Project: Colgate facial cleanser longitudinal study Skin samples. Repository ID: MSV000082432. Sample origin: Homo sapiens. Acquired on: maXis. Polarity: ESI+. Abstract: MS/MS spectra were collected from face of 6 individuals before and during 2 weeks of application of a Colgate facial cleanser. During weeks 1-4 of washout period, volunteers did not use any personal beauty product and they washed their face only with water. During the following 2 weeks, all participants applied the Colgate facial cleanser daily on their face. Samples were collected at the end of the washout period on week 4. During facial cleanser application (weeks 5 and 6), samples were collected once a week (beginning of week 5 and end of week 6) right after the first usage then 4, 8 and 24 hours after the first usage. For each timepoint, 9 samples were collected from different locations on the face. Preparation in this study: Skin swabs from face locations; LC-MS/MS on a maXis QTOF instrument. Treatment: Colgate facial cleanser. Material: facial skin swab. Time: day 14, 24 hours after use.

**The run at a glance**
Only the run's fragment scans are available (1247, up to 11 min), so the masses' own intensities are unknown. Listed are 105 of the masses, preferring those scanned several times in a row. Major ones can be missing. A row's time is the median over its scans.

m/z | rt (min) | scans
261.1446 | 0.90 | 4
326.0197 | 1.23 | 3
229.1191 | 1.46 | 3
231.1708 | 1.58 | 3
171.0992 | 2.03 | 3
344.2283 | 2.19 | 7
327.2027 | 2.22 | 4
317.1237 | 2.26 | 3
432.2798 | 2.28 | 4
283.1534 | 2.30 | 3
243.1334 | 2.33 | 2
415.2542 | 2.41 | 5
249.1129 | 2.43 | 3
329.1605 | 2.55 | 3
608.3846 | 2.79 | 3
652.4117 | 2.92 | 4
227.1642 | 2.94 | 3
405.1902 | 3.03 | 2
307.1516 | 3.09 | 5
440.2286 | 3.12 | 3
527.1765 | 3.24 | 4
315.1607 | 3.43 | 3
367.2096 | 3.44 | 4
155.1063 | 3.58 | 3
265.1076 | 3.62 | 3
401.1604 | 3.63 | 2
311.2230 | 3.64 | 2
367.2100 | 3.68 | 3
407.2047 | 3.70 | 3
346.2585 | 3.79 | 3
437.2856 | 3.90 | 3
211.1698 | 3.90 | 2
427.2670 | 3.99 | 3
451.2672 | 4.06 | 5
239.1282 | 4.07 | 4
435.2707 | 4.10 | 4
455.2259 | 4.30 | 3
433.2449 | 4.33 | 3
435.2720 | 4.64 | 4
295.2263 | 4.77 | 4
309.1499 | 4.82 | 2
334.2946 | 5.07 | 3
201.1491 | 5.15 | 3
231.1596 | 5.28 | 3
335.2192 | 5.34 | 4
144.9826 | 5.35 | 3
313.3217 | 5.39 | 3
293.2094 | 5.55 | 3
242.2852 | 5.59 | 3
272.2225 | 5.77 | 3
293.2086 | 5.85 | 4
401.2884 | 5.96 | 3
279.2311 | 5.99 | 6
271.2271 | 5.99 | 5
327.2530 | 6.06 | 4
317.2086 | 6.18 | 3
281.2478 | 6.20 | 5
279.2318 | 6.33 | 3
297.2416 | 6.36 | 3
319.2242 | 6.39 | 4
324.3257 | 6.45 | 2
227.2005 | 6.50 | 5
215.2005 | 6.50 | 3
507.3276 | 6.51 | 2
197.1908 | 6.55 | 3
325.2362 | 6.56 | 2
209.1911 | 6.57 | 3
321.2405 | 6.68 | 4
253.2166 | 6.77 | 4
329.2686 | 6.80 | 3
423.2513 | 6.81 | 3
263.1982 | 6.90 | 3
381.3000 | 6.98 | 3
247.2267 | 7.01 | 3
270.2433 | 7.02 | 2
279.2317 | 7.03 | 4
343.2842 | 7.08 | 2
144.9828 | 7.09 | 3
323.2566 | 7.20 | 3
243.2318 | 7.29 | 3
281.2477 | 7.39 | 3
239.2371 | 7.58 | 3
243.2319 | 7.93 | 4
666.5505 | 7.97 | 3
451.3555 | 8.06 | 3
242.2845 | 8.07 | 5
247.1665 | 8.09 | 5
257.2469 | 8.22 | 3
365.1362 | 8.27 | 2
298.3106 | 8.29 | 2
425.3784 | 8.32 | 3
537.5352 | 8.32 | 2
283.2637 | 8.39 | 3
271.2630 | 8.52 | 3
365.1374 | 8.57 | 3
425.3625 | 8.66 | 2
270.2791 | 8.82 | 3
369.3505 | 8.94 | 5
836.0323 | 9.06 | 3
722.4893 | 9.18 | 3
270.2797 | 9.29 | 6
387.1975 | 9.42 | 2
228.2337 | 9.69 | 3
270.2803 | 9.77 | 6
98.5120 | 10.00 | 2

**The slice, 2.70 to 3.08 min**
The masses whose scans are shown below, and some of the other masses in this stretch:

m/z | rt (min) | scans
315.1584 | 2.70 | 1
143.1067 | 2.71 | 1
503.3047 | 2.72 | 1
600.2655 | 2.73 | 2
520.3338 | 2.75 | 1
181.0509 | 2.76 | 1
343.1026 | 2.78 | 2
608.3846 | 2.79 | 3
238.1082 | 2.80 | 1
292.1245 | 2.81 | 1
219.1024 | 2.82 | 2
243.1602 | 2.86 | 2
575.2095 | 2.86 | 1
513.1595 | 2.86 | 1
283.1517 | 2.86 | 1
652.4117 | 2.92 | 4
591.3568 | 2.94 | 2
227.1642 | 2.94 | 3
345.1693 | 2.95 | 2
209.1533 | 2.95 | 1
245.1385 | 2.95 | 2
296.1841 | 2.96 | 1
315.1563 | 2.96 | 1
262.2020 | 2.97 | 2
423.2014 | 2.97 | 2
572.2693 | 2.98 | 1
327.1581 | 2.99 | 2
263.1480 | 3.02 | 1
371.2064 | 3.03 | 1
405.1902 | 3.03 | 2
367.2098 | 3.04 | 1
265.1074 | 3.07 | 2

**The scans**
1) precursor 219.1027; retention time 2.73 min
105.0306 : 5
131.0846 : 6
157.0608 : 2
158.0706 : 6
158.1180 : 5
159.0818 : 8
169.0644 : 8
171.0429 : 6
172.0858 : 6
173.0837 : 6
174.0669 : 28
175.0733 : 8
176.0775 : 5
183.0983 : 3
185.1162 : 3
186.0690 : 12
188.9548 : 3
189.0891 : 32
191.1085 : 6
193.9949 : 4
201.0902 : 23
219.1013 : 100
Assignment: C13H15O3+; most likely C13H16O4 as [M+H-H2O]+. No structure assigned. A better scan would help confirm this. (p = 0.75).
Structure candidates for C13H16O4 [M+H-H2O]+, most likely first:
  COc1cc(C2OCC3COCC32)ccc1O 8%
  CC(=O)c1ccc2c(c1)C(O)C(C(C)(C)O)O2 3%
  not listed 89%
Fragment ions:
  219.1013: C13H15O3+ (precursor)
  201.0902: C13H13O2+ (H2O lost)
  171.0429: C11H7O2+
  169.0644: C12H9O+
  159.0818: C11H11O+ (C2H4O2 lost)
  131.0846: C10H11+ (C3H4O3 lost)

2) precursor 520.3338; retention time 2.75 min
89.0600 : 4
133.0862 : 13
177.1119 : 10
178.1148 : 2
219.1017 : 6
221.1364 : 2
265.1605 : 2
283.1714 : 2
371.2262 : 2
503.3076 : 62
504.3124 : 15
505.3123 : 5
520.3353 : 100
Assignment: [M+NH4]+ of C22H46O12, probably undecaethylene glycol, OCCOCCOCCOCCOCCOCCOCCOCCOCCOCCOCCO. (p = 0.85). Class: Organooxygen compounds.
Structure candidates for C22H46O12 [M+NH4]+, most likely first:
  undecaethylene glycol, OCCOCCOCCOCCOCCOCCOCCOCCOCCOCCOCCO 85%
  not listed 15%
Fragment ions:
  520.3353: C22H50NO12+ (precursor)
  503.3076: C22H47O12+ (NH3 lost)
  219.1017: C13H15O3+
  177.1119: C8H17O4+ (piece *CCOCCOCCOCCO)
  133.0862: C6H13O3+ (piece *CCOCCOCCO)
  89.0600: C4H9O2+ (piece *CCOCCO)

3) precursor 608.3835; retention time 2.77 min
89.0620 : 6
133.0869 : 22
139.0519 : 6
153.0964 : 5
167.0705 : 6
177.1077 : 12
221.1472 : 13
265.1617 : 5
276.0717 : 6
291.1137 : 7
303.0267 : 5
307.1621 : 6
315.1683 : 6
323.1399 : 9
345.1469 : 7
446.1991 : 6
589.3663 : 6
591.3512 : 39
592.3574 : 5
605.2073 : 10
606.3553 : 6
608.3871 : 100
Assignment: Ion formula C26H58NO14+; adduct and structure open. A better scan would help confirm this.

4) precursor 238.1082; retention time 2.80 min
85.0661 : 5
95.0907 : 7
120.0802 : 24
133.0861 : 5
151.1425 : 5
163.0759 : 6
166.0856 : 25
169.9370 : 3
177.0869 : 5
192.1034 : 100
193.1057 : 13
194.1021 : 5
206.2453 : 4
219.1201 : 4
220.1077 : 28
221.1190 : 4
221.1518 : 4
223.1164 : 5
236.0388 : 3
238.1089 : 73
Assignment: C12H16NO4+; most likely C12H15NO4 as [M+H]+. No structure assigned. (p = 0.92). Class: Carboxylic acids and derivatives. A better scan would help confirm this.
Structure candidates for C12H15NO4 [M+H]+, most likely first:
  N-lactoyl-phenylalanine, CC(O)C(=O)NC(Cc1ccccc1)C(=O)O 29%
  3-hydroxypropionyl phenylalanine, O=C(CCO)NC(Cc1ccccc1)C(=O)O 5%
  not listed 66%
Fragment ions:
  238.1089: C12H16NO4+ (precursor)
  192.1034: C11H14NO2+ (CH2O2 lost)
  166.0856: C9H12NO2+ (C3H4O2 lost)
  163.0759: C10H11O2+ (C2H5NO2 lost)
  133.0861: C6H13O3+
  120.0802: C8H10N+
  85.0661: C5H9O+

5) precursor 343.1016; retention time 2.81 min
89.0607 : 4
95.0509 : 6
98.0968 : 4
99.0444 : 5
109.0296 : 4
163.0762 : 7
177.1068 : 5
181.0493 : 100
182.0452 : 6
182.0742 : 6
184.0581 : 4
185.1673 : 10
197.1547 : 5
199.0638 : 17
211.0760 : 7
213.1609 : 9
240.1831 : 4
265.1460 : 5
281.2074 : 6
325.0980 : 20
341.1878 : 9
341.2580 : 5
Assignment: Best ion formula, uncertain: C15H19O9+. (p = 0.59).
Fragment ions:
  211.0760: C14H11O2+
  181.0493: C9H9O4+
  163.0762: C10H11O2+
  109.0296: C6H5O2+
  99.0444: C5H7O2+
  89.0607: C4H9O2+

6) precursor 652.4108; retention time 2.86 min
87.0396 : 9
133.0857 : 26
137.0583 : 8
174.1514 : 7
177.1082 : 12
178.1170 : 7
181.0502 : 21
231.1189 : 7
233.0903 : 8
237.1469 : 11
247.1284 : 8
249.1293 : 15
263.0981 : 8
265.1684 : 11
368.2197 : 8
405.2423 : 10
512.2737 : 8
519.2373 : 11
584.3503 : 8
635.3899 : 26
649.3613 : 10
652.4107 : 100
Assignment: Best ion formula, uncertain: C28H62NO15+.

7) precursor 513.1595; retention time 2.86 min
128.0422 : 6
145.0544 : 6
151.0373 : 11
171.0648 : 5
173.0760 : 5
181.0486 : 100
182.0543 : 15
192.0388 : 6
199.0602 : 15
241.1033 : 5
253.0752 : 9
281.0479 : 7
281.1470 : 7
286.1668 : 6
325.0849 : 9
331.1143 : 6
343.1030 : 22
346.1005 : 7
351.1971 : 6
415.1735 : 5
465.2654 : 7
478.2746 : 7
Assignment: C23H29O13+; most likely C23H28O13 as [M+H]+. No structure assigned. A better scan would help confirm this. (p = 0.74).
Structure candidates for C23H28O13 [M+H]+, most likely first:
  COc1cc(C(=O)OCC2OC(Oc3cc(O)c(OC)c(OC)c3)C(O)C(O)C2O)cc(OC)c1O 14%
  COc1cc(O)cc(OC)c1OC1OC(COC(=O)c2c(OC)cc(O)cc2OC)C(O)C(O)C1O 12%
  COc1cc(C(=O)OCC2OC(Oc3c(OC)cc(O)cc3OC)C(O)C(O)C2O)cc(OC)c1O 3%
  not listed 71%
Fragment ions:
  343.1030: C15H19O9+
  241.1033: C19H13+
  199.0602: C9H11O5+
  181.0486: C9H9O4+
  171.0648: C8H11O4+

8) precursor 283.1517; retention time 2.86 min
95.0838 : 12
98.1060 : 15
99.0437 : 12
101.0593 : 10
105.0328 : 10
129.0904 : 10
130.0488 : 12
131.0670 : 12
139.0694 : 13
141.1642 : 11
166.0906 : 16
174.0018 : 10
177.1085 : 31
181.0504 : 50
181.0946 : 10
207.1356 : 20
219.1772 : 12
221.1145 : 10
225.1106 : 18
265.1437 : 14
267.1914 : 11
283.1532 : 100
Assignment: Best ion formula, uncertain: C15H23O5+. A better scan would help confirm this.

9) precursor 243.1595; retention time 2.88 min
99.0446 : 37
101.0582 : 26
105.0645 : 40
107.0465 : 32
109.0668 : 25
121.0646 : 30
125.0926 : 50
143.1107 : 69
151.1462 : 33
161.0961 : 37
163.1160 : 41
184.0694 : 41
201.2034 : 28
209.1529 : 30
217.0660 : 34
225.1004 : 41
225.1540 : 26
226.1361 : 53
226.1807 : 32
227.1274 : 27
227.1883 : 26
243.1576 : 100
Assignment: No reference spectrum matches. No formula scored well.

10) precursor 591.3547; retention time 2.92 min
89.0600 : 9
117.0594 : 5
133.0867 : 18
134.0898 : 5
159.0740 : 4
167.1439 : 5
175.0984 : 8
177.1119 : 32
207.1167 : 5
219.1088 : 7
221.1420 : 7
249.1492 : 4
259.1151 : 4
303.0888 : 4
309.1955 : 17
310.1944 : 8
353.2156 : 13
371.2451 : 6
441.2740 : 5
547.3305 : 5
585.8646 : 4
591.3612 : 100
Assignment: [M+H]+ of C26H54O14, probably HO-PEG13-OH, OCCOCCOCCOCCOCCOCCOCCOCCOCCOCCOCCOCCOCCO.

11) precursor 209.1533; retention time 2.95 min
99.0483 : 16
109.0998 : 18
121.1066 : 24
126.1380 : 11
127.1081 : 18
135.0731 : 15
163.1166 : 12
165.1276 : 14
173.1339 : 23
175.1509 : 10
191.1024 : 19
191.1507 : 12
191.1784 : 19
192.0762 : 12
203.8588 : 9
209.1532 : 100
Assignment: Ion formula C13H21O2+; adduct and structure open. A better scan would help confirm this.

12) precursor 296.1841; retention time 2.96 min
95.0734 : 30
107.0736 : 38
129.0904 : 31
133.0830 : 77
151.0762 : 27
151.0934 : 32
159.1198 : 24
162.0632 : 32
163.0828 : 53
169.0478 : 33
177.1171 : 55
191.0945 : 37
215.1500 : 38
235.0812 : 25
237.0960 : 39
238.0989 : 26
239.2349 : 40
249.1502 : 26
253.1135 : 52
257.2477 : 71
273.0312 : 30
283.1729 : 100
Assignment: Best ion formula, uncertain: C16H26NO4+. A better scan would help confirm this. Much of the strong signal is not assigned to this ion.

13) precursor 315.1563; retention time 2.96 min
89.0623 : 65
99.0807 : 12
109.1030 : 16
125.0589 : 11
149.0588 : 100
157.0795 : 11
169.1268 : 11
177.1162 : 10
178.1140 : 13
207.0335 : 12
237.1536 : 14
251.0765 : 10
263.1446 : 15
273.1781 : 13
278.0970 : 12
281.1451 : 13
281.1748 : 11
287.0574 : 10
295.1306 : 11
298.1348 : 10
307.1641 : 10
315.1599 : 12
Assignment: Best ion formula, uncertain: C19H23O4+. A better scan would help confirm this. Much of the strong signal is not assigned to this ion.

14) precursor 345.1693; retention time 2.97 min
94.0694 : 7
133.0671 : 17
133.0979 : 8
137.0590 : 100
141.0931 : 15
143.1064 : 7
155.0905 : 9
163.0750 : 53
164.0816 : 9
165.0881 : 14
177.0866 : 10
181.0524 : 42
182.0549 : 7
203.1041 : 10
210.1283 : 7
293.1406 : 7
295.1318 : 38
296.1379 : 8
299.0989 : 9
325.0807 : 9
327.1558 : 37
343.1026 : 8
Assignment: C20H25O5+; most likely C20H24O5 as [M+H]+. No structure assigned. (p = 0.87).
Structure candidates, most likely first:
  Secoisolariciresinol, COc1cc(CC(CO)C(CO)Cc2ccc(O)c(OC)c2)ccc1O as [M+H-H2O]+ 10%
  3,4-Divanillyltetrahydrofuran, COc1cc(CC2COCC2Cc2ccc(O)c(OC)c2)ccc1O as [M+H]+ 9%
  not listed 81%
Fragment ions:
  295.1318: C19H19O3+
  293.1406: C16H21O5+ (C4H4 lost)
  163.0750: C10H11O2+
  143.1064: C8H15O2+
  137.0590: C8H9O2+

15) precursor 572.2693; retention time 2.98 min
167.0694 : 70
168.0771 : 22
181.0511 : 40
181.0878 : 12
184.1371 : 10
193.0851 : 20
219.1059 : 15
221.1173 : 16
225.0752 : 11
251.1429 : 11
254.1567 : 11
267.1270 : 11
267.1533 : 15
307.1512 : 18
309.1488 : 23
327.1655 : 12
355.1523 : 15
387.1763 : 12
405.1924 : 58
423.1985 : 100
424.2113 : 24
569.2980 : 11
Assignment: Best ion formula, uncertain: C27H42NO12+. (p = 0.82).
Fragment ions:
  424.2113: C25H30NO5+
  423.1985: C22H31O8+
  405.1924: C22H29O7+
  327.1655: C13H27O9+
  309.1488: C20H21O3+
  251.1429: C18H19O+
  225.0752: C11H13O5+
  221.1173: C13H17O3+
  193.0851: C11H13O3+
  181.0511: C9H9O4+
  167.0694: C9H11O3+

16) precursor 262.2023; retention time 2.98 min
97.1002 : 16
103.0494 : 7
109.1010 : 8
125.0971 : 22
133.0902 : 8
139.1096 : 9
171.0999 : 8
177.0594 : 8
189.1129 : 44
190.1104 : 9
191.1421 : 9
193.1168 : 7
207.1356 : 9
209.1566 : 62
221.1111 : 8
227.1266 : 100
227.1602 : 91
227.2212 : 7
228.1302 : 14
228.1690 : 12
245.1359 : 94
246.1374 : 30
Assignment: Best ion formula, uncertain: C13H28NO4+. A better scan would help confirm this. Much of the strong signal is not assigned to this ion.

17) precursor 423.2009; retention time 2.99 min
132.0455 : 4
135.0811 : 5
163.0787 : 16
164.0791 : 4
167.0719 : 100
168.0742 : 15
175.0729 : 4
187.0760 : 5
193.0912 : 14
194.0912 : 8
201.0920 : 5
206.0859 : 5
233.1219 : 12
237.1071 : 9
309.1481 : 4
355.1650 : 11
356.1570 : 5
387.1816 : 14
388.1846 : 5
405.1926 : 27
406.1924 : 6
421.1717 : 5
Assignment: Best ion formula, uncertain: C22H31O8+. A better scan would help confirm this.

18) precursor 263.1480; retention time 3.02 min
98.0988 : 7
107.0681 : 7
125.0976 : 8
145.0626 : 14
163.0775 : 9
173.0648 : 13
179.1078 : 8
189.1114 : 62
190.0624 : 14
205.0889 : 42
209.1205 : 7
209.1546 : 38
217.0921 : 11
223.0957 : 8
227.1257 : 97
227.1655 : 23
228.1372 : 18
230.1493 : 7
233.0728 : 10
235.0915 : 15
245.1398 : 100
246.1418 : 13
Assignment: Ion formula C12H23O6+; adduct and structure open. A better scan would help confirm this.

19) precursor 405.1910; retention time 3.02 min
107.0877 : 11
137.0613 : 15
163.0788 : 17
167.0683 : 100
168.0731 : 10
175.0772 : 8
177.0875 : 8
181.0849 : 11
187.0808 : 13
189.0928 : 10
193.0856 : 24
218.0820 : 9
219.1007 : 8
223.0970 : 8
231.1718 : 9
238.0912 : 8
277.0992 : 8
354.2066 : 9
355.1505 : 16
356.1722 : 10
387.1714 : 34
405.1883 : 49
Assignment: Ion formula C22H29O7+; adduct and structure open. A better scan would help confirm this. Much of the strong signal is not assigned to this ion.

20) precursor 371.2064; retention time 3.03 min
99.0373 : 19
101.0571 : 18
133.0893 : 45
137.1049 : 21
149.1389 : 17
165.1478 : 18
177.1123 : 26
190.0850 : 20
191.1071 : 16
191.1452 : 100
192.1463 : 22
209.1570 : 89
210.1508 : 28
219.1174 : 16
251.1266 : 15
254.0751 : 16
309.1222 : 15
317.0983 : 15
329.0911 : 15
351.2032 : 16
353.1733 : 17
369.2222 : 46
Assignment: Ion formula C19H31O7+; adduct and structure open. A better scan would help confirm this. Much of the strong signal is not assigned to this ion.

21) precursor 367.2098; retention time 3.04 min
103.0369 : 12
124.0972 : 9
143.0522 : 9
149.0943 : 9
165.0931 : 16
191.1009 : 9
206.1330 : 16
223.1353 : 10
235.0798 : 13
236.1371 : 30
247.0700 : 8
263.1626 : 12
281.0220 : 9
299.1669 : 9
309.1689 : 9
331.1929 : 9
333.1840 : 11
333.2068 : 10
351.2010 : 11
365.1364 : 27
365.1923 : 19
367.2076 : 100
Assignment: Best ion formula, uncertain: C18H32NaO6+. A better scan would help confirm this.

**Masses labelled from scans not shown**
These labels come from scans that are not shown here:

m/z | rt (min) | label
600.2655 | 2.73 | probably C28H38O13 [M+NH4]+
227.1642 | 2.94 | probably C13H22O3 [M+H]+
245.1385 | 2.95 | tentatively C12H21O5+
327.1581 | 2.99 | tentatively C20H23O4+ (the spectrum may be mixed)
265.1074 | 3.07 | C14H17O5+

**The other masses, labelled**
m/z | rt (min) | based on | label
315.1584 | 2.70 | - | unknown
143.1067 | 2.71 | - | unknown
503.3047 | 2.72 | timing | probably [M+H]+ of the molecule that gives 520.3338 (likely undecaethylene glycol), usually a lab contaminant
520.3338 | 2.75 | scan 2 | likely undecaethylene glycol, C22H46O12 [M+NH4]+, usually a lab contaminant
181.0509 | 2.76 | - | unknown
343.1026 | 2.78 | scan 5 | tentatively C15H19O9+
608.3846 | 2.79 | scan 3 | probably C26H58NO14+, in a PEG-type series, so probably a contaminant
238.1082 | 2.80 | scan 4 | probably C12H15NO4 [M+H]+
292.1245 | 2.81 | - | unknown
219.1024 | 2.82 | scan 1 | probably C13H16O4 [M+H-H2O]+
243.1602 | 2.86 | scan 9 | unknown
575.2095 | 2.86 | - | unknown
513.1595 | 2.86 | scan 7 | probably C23H28O13 [M+H]+
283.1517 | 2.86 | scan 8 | tentatively C15H23O5+
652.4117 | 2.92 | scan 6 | tentatively C28H62NO15+, in a PEG-type series, so probably a contaminant
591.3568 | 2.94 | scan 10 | likely HO-PEG13-OH, C26H54O14 [M+H]+, usually a lab contaminant
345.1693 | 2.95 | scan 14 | probably C20H24O5 [M+H]+
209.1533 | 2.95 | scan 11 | probably C13H21O2+
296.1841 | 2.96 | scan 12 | tentatively C16H26NO4+ (the spectrum may be mixed)
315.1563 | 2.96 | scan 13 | tentatively C19H23O4+ (the spectrum may be mixed)
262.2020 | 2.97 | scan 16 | tentatively C13H28NO4+ (the spectrum may be mixed)
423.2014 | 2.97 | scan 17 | tentatively C22H31O8+
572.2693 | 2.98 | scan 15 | tentatively C27H42NO12+
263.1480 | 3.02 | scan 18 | probably C12H23O6+
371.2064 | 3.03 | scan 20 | probably C19H31O7+ (the spectrum may be mixed)
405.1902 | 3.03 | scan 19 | probably C22H29O7+ (the spectrum may be mixed)
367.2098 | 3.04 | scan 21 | tentatively C18H32NaO6+

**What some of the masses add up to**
- At 2.75 min, 2 masses probably come from one molecule, likely undecaethylene glycol (C22H46O12), usually a lab contaminant: 520.3338 [M+NH4]+ and 503.3047 [M+H]+.